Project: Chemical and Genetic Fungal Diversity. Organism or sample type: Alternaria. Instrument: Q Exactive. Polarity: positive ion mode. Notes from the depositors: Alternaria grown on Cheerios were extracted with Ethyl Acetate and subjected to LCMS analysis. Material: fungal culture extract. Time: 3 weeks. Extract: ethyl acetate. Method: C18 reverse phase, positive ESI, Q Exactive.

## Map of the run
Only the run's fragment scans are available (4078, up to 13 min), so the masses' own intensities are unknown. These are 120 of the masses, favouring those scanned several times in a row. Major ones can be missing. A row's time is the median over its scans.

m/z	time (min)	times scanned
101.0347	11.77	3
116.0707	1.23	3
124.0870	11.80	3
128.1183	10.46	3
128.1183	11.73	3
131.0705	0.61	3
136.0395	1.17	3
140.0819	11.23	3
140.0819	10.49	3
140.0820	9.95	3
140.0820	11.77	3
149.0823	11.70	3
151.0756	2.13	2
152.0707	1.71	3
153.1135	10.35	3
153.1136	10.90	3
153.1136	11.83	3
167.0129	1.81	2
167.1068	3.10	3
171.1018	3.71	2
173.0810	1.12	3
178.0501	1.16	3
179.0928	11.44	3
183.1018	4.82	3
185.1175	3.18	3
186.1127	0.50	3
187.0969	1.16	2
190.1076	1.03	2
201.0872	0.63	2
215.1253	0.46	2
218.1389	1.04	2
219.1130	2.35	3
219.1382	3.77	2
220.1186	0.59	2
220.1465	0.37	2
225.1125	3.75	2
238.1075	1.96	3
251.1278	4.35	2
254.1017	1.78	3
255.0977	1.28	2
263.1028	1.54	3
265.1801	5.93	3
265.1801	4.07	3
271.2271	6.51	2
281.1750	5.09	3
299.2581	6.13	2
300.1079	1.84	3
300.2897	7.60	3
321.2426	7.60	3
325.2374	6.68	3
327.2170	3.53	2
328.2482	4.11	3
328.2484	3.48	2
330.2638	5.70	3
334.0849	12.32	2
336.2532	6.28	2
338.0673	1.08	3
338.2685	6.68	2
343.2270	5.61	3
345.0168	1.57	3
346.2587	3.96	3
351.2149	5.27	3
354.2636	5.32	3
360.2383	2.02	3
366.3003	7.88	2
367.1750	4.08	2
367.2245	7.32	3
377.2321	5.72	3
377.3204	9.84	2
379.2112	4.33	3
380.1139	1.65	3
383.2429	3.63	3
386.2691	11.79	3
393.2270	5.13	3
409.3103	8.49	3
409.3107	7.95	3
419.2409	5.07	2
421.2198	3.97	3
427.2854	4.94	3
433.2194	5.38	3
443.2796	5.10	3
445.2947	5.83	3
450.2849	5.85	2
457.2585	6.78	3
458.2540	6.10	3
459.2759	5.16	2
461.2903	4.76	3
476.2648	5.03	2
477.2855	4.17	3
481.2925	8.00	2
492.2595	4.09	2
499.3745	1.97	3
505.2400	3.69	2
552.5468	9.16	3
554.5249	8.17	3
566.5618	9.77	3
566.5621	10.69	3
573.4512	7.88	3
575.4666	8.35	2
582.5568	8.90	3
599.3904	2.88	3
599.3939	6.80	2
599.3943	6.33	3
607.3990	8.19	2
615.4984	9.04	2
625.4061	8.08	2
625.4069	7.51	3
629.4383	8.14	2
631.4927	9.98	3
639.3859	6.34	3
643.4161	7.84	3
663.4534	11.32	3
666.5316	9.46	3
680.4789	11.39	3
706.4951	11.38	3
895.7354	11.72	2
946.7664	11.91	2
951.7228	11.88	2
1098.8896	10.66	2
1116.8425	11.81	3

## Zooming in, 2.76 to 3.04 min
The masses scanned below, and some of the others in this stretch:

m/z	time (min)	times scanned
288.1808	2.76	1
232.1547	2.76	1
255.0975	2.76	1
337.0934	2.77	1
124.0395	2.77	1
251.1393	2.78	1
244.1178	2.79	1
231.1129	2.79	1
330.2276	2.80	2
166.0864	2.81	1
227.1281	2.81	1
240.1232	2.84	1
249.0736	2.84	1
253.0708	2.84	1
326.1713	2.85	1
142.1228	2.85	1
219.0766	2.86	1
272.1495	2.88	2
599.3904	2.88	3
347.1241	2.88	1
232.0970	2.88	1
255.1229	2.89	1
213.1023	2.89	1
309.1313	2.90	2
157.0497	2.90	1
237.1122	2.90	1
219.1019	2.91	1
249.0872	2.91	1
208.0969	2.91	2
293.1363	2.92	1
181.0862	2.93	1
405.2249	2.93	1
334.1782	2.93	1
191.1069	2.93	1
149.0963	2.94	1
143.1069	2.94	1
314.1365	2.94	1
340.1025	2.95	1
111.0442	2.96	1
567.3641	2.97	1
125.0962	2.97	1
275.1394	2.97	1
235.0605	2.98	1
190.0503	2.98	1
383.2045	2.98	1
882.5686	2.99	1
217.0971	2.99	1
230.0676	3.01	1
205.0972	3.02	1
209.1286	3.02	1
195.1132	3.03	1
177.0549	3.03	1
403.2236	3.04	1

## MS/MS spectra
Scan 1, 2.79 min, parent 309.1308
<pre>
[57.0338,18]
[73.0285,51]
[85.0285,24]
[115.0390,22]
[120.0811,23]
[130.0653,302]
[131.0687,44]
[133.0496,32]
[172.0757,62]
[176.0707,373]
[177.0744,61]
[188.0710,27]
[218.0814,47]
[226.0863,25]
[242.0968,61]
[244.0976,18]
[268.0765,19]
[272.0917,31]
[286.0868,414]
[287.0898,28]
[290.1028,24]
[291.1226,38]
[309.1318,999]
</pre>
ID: Best ion formula, uncertain: C14H22NaO6+. Another ion of the same compound would help confirm this. Some main peaks are unassigned, so the spectrum may be mixed.

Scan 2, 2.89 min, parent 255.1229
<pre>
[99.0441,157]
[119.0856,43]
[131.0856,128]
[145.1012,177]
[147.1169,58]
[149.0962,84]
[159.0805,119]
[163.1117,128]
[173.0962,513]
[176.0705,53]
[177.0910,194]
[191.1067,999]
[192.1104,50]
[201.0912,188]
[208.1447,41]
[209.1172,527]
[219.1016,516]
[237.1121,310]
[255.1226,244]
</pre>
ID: C13H19O5+; most likely C13H18O5 as [M+H]+. No structure assigned.
Peak formulas, by exact mass: 99.0441 C5H7O2+ | 119.0856 C9H11+ | 131.0856 C10H11+ | 145.1012 C11H13+ | 147.1169 C11H15+ | 149.0962 C10H13O+ | 159.0805 C11H11O+ | 163.1117 C11H15O+ (C2H4O4 lost) | 173.0962 C12H13O+ | 177.0910 C11H13O2+ (C2H6O3 lost) | 191.1067 C12H15O2+ (CH2O2 + H2O lost) | 201.0912 C13H13O2+ (3 H2O lost) | 209.1172 C12H17O3+ (CH2O2 lost) | 219.1016 C13H15O3+ (2 H2O lost) | 237.1121 C13H17O4+ (H2O lost) | 255.1226 C13H19O5+ precursor

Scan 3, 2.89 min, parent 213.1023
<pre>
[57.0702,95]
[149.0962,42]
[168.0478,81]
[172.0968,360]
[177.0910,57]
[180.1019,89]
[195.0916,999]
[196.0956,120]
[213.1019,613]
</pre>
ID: C13H13N2O+; most likely C13H12N2O as [M+H]+. No structure assigned.
Peak formulas, by exact mass: 195.0916 C13H11N2+ (H2O lost) | 213.1019 C13H13N2O+ precursor
Structure candidates for C13H12N2O [M+H]+, most likely first: 0.16 Cordysinin C, CC(O)c1nccc2c1[nH]c1ccccc12 | 0.10 2-(9H-beta-Carbolin-1-yl)ethanol, OCCc1nccc2c1[nH]c1ccccc12 | 0.74 not listed

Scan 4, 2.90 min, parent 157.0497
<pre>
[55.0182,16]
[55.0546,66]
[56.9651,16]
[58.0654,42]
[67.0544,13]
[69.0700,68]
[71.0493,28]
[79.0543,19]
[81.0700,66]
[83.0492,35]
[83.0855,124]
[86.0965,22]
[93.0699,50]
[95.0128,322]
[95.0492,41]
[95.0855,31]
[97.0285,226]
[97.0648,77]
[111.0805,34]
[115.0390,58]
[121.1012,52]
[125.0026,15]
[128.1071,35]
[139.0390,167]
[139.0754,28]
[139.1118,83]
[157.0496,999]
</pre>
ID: Composition C7H9O4+; not identified further.
Peak formulas, by exact mass: 55.0182 C3H3O+ | 55.0546 C4H7+ | 67.0544 C5H7+ (C2H2O4 lost) | 69.0700 C5H9+ (C2O4 lost) | 71.0493 C4H7O+ (C3H2O3 lost) | 79.0543 C6H7+ (CH2O4 lost) | 83.0492 C5H7O+ (C2H2O3 lost) | 95.0128 C5H3O2+ (C2H6O2 lost) | 95.0492 C6H7O+ (CH2O3 lost) | 97.0285 C5H5O2+ (C2H4O2 lost) | 115.0390 C5H7O3+ (C2H2O lost) | 139.0390 C7H7O3+ (H2O lost) | 157.0496 C7H9O4+ precursor

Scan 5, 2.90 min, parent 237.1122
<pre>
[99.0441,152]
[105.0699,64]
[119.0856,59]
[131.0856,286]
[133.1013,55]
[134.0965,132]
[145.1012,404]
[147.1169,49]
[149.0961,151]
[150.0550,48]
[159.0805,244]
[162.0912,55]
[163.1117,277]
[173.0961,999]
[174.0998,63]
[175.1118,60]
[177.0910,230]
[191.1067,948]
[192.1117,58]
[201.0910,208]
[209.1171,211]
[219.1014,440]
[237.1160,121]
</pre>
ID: Elutes with scan 2, and together they fit one molecule, C13H18O5, as [M+H]+ there and [M+H-H2O]+ here. The ion is then C13H17O4+.
Peak formulas, by exact mass: 105.0699 C8H9+ | 119.0856 C9H11+ | 131.0856 C10H11+ | 145.1012 C11H13+ (C2H4O4 lost) | 147.1169 C11H15+ (C2H2O4 lost) | 149.0961 C10H13O+ (C3H4O3 lost) | 159.0805 C11H11O+ (C2H6O3 lost) | 163.1117 C11H15O+ (C2H2O3 lost) | 173.0961 C12H13O+ (CH2O2 + H2O lost) | 175.1118 C12H15O+ (CH2O3 lost) | 177.0910 C11H13O2+ (C2H4O2 lost) | 191.1067 C12H15O2+ (CH2O2 lost) | 201.0910 C13H13O2+ (2 H2O lost) | 209.1171 C12H17O3+ (CO lost) | 219.1014 C13H15O3+ (H2O lost)

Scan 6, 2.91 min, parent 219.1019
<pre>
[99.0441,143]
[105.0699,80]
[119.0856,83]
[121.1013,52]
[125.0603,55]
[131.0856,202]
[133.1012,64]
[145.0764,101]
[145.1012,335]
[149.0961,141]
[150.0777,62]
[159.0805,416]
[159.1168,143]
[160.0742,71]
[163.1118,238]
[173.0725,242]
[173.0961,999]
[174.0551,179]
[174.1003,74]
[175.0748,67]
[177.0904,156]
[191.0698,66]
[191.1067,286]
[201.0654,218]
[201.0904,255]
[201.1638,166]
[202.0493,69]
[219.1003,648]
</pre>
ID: Appears at about the same time as scan 2, and together they fit one molecule, C13H18O5, as [M+H]+ there and [M+H-2H2O]+ here. So this ion is probably C13H15O3+.
Peak formulas, by exact mass: 99.0441 C5H7O2+ | 105.0699 C8H9+ | 119.0856 C9H11+ | 125.0603 C7H9O2+ (C6H6O lost) | 131.0856 C10H11+ (C3H4O3 lost) | 145.1012 C11H13+ (C2H2O3 lost) | 149.0961 C10H13O+ (C3H2O2 lost) | 159.0805 C11H11O+ (C2H4O2 lost) | 163.1118 C11H15O+ (C2O2 lost) | 173.0961 C12H13O+ (CH2O2 lost) | 175.0748 C11H11O2+ (C2H4O lost) | 177.0904 C11H13O2+ (C2H2O lost) | 191.0698 C11H11O3+ (C2H4 lost) | 191.1067 C12H15O2+ (CO lost) | 201.0904 C13H13O2+ (H2O lost) | 219.1003 C13H15O3+ precursor

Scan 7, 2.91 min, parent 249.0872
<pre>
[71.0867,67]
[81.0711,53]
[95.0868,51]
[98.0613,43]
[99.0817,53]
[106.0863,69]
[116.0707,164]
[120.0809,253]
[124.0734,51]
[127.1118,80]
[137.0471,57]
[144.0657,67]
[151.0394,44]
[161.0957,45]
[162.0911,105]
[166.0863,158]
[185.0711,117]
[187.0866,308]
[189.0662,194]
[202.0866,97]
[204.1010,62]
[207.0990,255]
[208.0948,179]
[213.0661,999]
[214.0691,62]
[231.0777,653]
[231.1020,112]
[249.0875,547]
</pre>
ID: C12H13N2O4+; most likely C12H12N2O4 as [M+H]+. No structure assigned.
Peak formulas, by exact mass: 120.0809 C8H10N+ | 144.0657 C6H10NO3+ | 151.0394 C8H7O3+ (C4H6N2O lost) | 161.0957 C11H13O+ (CN2O3 lost) | 162.0911 C10H12NO+ (C2HNO3 lost) | 166.0863 C9H12NO2+ (C3HNO2 lost) | 185.0711 C11H9N2O+ (CH2O2 + H2O lost) | 187.0866 C11H11N2O+ (CH2O3 lost) | 189.0662 C10H9N2O2+ (C2H4O2 lost) | 213.0661 C12H9N2O2+ (2 H2O lost) | 249.0875 C12H13N2O4+ precursor
Structure candidates for C12H12N2O4 [M+H]+, most likely first: 0.10 O=C(O)CC(O)Cc1nc2ccccc2c(=O)[nH]1 (in silico) | 0.06 O=C(O)CCC1NC(=O)c2ccccc2NC1=O | 0.05 O=C1OC(C(O)CO)C2=C1Nc1ccccc1N2 | 0.05 CC(=O)C(=NNc1ccccc1C(=O)O)C(C)=O (in silico) | 0.74 not listed

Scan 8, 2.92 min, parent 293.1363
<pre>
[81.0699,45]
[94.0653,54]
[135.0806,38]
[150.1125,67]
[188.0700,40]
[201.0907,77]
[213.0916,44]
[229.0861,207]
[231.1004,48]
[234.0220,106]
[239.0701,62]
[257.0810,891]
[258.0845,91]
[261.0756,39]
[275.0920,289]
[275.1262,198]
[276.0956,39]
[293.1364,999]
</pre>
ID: Composition C14H22NaO5+; not identified further. This scan alone may not settle the call.

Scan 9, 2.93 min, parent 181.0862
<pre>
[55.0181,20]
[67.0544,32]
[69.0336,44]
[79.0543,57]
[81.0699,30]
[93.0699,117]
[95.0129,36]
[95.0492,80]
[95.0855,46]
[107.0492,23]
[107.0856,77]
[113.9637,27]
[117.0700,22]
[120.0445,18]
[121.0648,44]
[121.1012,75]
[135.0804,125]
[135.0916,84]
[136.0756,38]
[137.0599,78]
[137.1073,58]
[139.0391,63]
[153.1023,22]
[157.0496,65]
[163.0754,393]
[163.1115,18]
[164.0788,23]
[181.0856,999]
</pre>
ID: Composition C10H13O3+; not identified further.
Peak formulas, by exact mass: 55.0181 C3H3O+ | 67.0544 C5H7+ | 69.0336 C4H5O+ | 79.0543 C6H7+ | 81.0699 C6H9+ | 93.0699 C7H9+ (C3H4O3 lost) | 95.0129 C5H3O2+ (C5H10O lost) | 95.0492 C6H7O+ (C4H6O2 lost) | 95.0855 C7H11+ (C3H2O3 lost) | 107.0492 C7H7O+ (C3H6O2 lost) | 107.0856 C8H11+ (C2H2O3 lost) | 117.0700 C9H9+ (CH2O2 + H2O lost) | 121.0648 C8H9O+ (C2H4O2 lost) | 135.0804 C9H11O+ (CH2O2 lost) | 137.0599 C8H9O2+ (C2H4O lost) | 139.0391 C7H7O3+ (C3H6 lost) | 163.0754 C10H11O2+ (H2O lost) | 181.0856 C10H13O3+ precursor

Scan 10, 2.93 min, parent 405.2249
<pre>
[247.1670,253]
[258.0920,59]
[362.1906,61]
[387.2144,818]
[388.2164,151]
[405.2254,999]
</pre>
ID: C21H34NaO6+; most likely C21H34O6 as [M+Na]+. No structure assigned. Class: Prenol lipids.
Peak formulas, by exact mass: 247.1670 C14H24NaO2+ | 387.2144 C21H32NaO5+ (H2O lost) | 405.2254 C21H34NaO6+ precursor

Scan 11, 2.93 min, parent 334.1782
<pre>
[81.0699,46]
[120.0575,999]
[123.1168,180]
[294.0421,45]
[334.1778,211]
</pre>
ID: C16H29ClNO4+; most likely C16H28ClNO4 as [M+H]+. No structure assigned.
Peak formulas, by exact mass: 81.0699 C6H9+ | 120.0575 C5H11ClN+ | 123.1168 C9H15+ | 334.1778 C16H29ClNO4+ precursor
Structure candidates for C16H28ClNO4 [M+H]+, most likely first: 0.14 CC1(C)CC(OC(=O)CCCC(=O)O)CC(C)(C)N1CCCl (in silico) | 0.86 not listed

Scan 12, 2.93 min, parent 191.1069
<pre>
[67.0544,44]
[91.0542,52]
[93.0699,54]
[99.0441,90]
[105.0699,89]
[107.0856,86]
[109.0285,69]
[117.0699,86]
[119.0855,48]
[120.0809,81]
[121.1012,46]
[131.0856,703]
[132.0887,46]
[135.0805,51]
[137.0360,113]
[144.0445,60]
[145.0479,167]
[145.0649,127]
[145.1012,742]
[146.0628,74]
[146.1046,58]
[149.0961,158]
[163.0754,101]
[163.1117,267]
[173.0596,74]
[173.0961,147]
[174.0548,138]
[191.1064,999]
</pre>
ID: Precursor ion composition C12H15O2+; no structure assigned.
Peak formulas, by exact mass: 67.0544 C5H7+ | 91.0542 C7H7+ | 93.0699 C7H9+ (C5H6O2 lost) | 99.0441 C5H7O2+ (C7H8 lost) | 105.0699 C8H9+ (C4H6O2 lost) | 107.0856 C8H11+ (C4H4O2 lost) | 109.0285 C6H5O2+ (C6H10 lost) | 117.0699 C9H9+ (C3H6O2 lost) | 119.0855 C9H11+ (C3H4O2 lost) | 131.0856 C10H11+ (C2H4O2 lost) | 135.0805 C9H11O+ (C3H4O lost) | 145.0649 C10H9O+ (C2H6O lost) | 145.1012 C11H13+ (CH2O2 lost) | 149.0961 C10H13O+ (C2H2O lost) | 163.0754 C10H11O2+ (C2H4 lost) | 163.1117 C11H15O+ (CO lost) | 173.0961 C12H13O+ (H2O lost) | 191.1064 C12H15O2+ precursor

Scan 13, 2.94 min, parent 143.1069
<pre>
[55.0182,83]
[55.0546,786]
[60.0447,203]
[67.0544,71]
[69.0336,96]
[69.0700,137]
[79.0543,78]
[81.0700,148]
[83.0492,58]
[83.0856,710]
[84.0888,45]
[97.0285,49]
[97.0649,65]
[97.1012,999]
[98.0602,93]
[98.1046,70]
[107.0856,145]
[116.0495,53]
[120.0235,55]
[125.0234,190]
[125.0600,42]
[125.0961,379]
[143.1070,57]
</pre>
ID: C8H15O2+; most likely C8H14O2 as [M+H]+. No structure assigned.
Peak formulas, by exact mass: 55.0182 C3H3O+ (C5H12O lost) | 55.0546 C4H7+ (C4H8O2 lost) | 67.0544 C5H7+ (C3H8O2 lost) | 69.0336 C4H5O+ (C4H10O lost) | 69.0700 C5H9+ (C3H6O2 lost) | 79.0543 C6H7+ | 81.0700 C6H9+ (C2H6O2 lost) | 83.0492 C5H7O+ (C3H8O lost) | 83.0856 C6H11+ (C2H4O2 lost) | 97.0649 C6H9O+ (C2H6O lost) | 97.1012 C7H13+ (CH2O2 lost) | 107.0856 C8H11+ (2 H2O lost) | 125.0961 C8H13O+ (H2O lost) | 143.1070 C8H15O2+ precursor

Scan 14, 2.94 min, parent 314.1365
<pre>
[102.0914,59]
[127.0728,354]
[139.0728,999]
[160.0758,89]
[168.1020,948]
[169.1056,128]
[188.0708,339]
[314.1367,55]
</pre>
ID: Best ion formula, uncertain: C16H21NNaO4+.
Peak formulas, by exact mass: 102.0914 C5H12NO+ | 127.0728 C5H12NaO2+ | 139.0728 C6H12NaO2+ | 160.0758 C10H10NO+ | 168.1020 C9H14NO2+ | 188.0708 C11H10NO2+ | 314.1367 C16H21NNaO4+ precursor

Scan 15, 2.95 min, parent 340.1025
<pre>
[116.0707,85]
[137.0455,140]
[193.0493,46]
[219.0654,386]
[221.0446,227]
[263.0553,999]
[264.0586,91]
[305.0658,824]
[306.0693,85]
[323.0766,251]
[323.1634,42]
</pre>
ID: C15H18NO8+; most likely C15H14O8 as [M+NH4]+. No structure assigned.
Peak formulas, by exact mass: 137.0455 C4H9O5+ | 193.0493 C10H9O4+ | 219.0654 C12H11O4+ | 221.0446 C11H9O5+ | 263.0553 C13H11O6+ (C2H7NO2 lost) | 305.0658 C15H13O7+ (H2O + NH3 lost) | 323.0766 C15H15O8+ (NH3 lost)

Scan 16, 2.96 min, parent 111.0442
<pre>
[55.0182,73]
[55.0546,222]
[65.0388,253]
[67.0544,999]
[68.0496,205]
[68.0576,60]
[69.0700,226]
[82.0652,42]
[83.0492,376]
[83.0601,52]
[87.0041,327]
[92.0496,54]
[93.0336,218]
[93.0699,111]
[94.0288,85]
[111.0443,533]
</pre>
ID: Composition C6H7O2+; not identified further.
Peak formulas, by exact mass: 55.0182 C3H3O+ (C3H4O lost) | 55.0546 C4H7+ (C2O2 lost) | 65.0388 C5H5+ (CH2O2 lost) | 67.0544 C5H7+ (CO2 lost) | 83.0492 C5H7O+ (CO lost) | 93.0336 C6H5O+ (H2O lost) | 111.0443 C6H7O2+ precursor

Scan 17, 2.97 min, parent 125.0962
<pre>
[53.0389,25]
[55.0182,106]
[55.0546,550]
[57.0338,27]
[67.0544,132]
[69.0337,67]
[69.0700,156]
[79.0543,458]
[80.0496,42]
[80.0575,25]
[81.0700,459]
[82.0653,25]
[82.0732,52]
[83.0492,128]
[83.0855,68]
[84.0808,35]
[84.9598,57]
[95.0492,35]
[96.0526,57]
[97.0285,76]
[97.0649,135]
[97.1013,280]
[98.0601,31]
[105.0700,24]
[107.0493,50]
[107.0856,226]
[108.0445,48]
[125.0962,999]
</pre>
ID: Comes out with scan 13, and the two masses fit one molecule, C8H14O2, as [M+H]+ there and [M+H-H2O]+ here. The ion is then C8H13O+.
Peak formulas, by exact mass: 53.0389 C4H5+ (C4H8O lost) | 55.0182 C3H3O+ (C5H10 lost) | 55.0546 C4H7+ (C4H6O lost) | 57.0338 C3H5O+ (C5H8 lost) | 67.0544 C5H7+ (C3H6O lost) | 69.0337 C4H5O+ (C4H8 lost) | 69.0700 C5H9+ (C3H4O lost) | 79.0543 C6H7+ (C2H6O lost) | 81.0700 C6H9+ (C2H4O lost) | 83.0492 C5H7O+ (C3H6 lost) | 83.0855 C6H11+ (C2H2O lost) | 95.0492 C6H7O+ (C2H6 lost) | 97.0649 C6H9O+ (C2H4 lost) | 97.1013 C7H13+ (CO lost) | 107.0856 C8H11+ (H2O lost) | 125.0962 C8H13O+ precursor

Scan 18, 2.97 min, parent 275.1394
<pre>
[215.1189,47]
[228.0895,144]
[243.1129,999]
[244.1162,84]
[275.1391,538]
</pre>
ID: Composition C15H19N2O3+; not identified further.
Peak formulas, by exact mass: 215.1189 C13H15N2O+ (C2H4O2 lost) | 228.0895 C13H12N2O2+• | 243.1129 C14H15N2O2+ (CH4O lost) | 275.1391 C15H19N2O3+ precursor

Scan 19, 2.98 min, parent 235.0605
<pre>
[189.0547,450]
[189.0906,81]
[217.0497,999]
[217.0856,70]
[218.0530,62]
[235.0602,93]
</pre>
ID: C12H11O5+; most likely C12H10O5 as [M+H]+. No structure assigned.
Peak formulas, by exact mass: 189.0547 C11H9O3+ (CH2O2 lost) | 217.0497 C12H9O4+ (H2O lost) | 235.0602 C12H11O5+ precursor
Structure candidates for C12H10O5 [M+H]+, most likely first: 0.12 Cc1cc(=O)c2c(CC(=O)O)cc(O)cc2o1 | 0.08 Anhydrobrazilic Acid, COc1ccc2c(=O)c(CC(=O)O)coc2c1 | 0.04 6-acetyl-5,7-dihydroxy-2-methylchromen-4-one, CC(=O)c1c(O)cc2oc(C)cc(=O)c2c1O | 0.76 not listed

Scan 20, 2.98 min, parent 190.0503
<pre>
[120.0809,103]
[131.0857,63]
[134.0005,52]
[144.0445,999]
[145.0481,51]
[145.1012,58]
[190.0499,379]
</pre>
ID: C10H8NO3+; most likely C10H7NO3 as [M+H]+. No structure assigned.
Peak formulas, by exact mass: 144.0445 C9H6NO+ (CH2O2 lost) | 190.0499 C10H8NO3+ precursor
Structure candidates for C10H7NO3 [M+H]+, most likely first: 0.07 Kynurenic acid, O=C(O)c1cc(=O)c2ccccc2[nH]1 | 0.05 3-Indoleglyoxylic acid, O=C(O)C(=O)c1c[nH]c2ccccc12 | 0.88 not listed

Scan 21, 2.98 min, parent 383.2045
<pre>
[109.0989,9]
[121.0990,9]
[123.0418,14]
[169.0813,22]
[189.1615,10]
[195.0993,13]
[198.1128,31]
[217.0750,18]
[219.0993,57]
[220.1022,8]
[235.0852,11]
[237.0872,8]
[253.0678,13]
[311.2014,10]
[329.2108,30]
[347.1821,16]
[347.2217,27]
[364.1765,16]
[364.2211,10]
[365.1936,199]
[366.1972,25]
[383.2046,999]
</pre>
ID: Best ion formula, uncertain: C18H32NaO7+.
Peak formulas, by exact mass: 123.0418 C5H8NaO2+ | 195.0993 C9H16NaO3+ | 219.0993 C11H16NaO3+ | 253.0678 C10H14NaO6+ | 365.1936 C18H30NaO6+ (H2O lost) | 383.2046 C18H32NaO7+ precursor

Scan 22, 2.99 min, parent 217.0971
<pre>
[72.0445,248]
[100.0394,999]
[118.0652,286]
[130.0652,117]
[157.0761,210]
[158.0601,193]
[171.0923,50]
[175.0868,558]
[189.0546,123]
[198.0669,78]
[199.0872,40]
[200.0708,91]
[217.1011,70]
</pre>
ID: [M+H]+ of C12H12N2O2; best candidate, uncertain: N-Acetyl-beta-oxotryptamine, CC(=O)NCC(=O)c1c[nH]c2ccccc12. Class: Indoles and derivatives.
Peak formulas, by exact mass: 72.0445 C3H6NO+ | 100.0394 C4H6NO2+ | 118.0652 C8H8N+ (C4H5NO2 lost) | 130.0652 C9H8N+ (C3H5NO2 lost) | 157.0761 C10H9N2+ (C2H4O2 lost) | 158.0601 C10H8NO+ (C2H5NO lost) | 171.0923 C11H11N2+ (CH2O2 lost) | 175.0868 C10H11N2O+ (C2H2O lost) | 199.0872 C12H11N2O+ (H2O lost) | 200.0708 C12H10NO2+ (NH3 lost)
Structure candidates for C12H12N2O2 [M+H]+, most likely first: 0.70 N-Acetyl-beta-oxotryptamine, CC(=O)NCC(=O)c1c[nH]c2ccccc12 | 0.04 N-[(1S)-1-(1H-indol-3-yl)-2-oxoethyl]acetamide, CC(=O)NC(C=O)c1c[nH]c2ccccc12 | 0.26 not listed

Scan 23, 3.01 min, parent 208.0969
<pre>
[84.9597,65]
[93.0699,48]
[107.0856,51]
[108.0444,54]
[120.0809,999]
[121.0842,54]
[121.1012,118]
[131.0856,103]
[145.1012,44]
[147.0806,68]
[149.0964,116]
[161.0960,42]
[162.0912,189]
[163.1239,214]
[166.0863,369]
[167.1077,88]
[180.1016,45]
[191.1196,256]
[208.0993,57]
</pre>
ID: Likely N-acetylphenylalanine, CC(=O)NC(Cc1ccccc1)C(=O)O or a close isomer (C11H13NO3, [M+H]+).
Peak formulas, by exact mass: 93.0699 C7H9+ | 107.0856 C8H11+ | 108.0444 C6H6NO+ | 120.0809 C8H10N+ (C3H4O3 lost) | 131.0856 C10H11+ (CH3NO3 lost) | 147.0806 C10H11O+ (CH3NO2 lost) | 149.0964 C10H13O+ (CHNO2 lost) | 162.0912 C10H12NO+ (CH2O2 lost) | 166.0863 C9H12NO2+ (C2H2O lost) | 180.1016 C10H14NO2+ (CO lost) | 208.0993 C11H14NO3+ precursor
Structure candidates for C11H13NO3 [M+H]+, most likely first: 0.24 N-acetylphenylalanine, CC(=O)NC(Cc1ccccc1)C(=O)O | 0.76 not listed

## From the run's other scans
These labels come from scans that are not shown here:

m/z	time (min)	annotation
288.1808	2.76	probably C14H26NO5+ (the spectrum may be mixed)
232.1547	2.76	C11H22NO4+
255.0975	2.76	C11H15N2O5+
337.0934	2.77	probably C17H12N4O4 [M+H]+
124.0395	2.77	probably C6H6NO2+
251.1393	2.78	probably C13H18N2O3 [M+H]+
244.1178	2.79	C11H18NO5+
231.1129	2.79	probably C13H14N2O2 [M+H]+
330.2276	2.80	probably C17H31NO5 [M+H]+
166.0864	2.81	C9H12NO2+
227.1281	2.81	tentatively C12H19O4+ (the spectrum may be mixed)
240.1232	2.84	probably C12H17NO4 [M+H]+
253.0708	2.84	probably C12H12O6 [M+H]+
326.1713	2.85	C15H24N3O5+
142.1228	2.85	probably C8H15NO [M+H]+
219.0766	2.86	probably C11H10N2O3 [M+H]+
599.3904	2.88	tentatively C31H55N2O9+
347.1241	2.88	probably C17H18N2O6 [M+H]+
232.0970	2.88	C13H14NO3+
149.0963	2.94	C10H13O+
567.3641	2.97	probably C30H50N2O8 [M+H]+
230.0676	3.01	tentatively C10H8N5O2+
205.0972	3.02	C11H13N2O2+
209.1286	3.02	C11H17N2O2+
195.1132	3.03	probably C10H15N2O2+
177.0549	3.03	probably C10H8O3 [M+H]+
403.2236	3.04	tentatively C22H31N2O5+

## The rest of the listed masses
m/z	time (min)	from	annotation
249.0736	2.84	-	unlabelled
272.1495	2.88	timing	probably [M+NH4]+ of the molecule that gives 255.1229 (C13H18O5)
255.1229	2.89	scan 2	probably C13H18O5 [M+H]+
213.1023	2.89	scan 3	probably C13H12N2O [M+H]+
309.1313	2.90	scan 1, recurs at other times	tentatively C14H22NaO6+ (the spectrum may be mixed) (perhaps background, or a peak's tail)
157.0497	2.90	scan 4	C7H9O4+
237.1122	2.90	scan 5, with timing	probably [M+H-H2O]+ of the molecule that gives 255.1229 (C13H18O5)
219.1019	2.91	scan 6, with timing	probably [M+H-2H2O]+ of the molecule that gives 255.1229 (C13H18O5)
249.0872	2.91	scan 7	probably C12H12N2O4 [M+H]+
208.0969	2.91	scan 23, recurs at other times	likely N-acetylphenylalanine or an isomer, C11H13NO3 [M+H]+ (perhaps background, or a peak's tail)
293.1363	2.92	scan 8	probably C14H22NaO5+
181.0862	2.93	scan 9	C10H13O3+
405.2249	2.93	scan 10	probably C21H34O6 [M+Na]+
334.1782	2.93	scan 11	probably C16H28ClNO4 [M+H]+
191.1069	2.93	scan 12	C12H15O2+
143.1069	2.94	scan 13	probably C8H14O2 [M+H]+
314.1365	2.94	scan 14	tentatively C16H21NNaO4+
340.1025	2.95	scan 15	probably C15H14O8 [M+NH4]+
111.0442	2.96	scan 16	C6H7O2+
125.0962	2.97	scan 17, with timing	probably [M+H-H2O]+ of the molecule that gives 143.1069 (C8H14O2)
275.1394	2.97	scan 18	C15H19N2O3+
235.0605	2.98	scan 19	probably C12H10O5 [M+H]+
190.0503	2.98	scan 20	probably C10H7NO3 [M+H]+
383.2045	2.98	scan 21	tentatively C18H32NaO7+
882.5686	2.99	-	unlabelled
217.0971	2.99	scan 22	tentatively N-Acetyl-beta-oxotryptamine, C12H12N2O2 [M+H]+

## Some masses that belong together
- At 2.89 min, 4 masses probably come from one molecule, C13H18O5: 255.1229 [M+H]+, 272.1495 [M+NH4]+, 237.1122 [M+H-H2O]+ and 219.1019 [M+H-2H2O]+.
- At 2.94 min, 2 masses probably come from one molecule, C8H14O2: 143.1069 [M+H]+ and 125.0962 [M+H-H2O]+.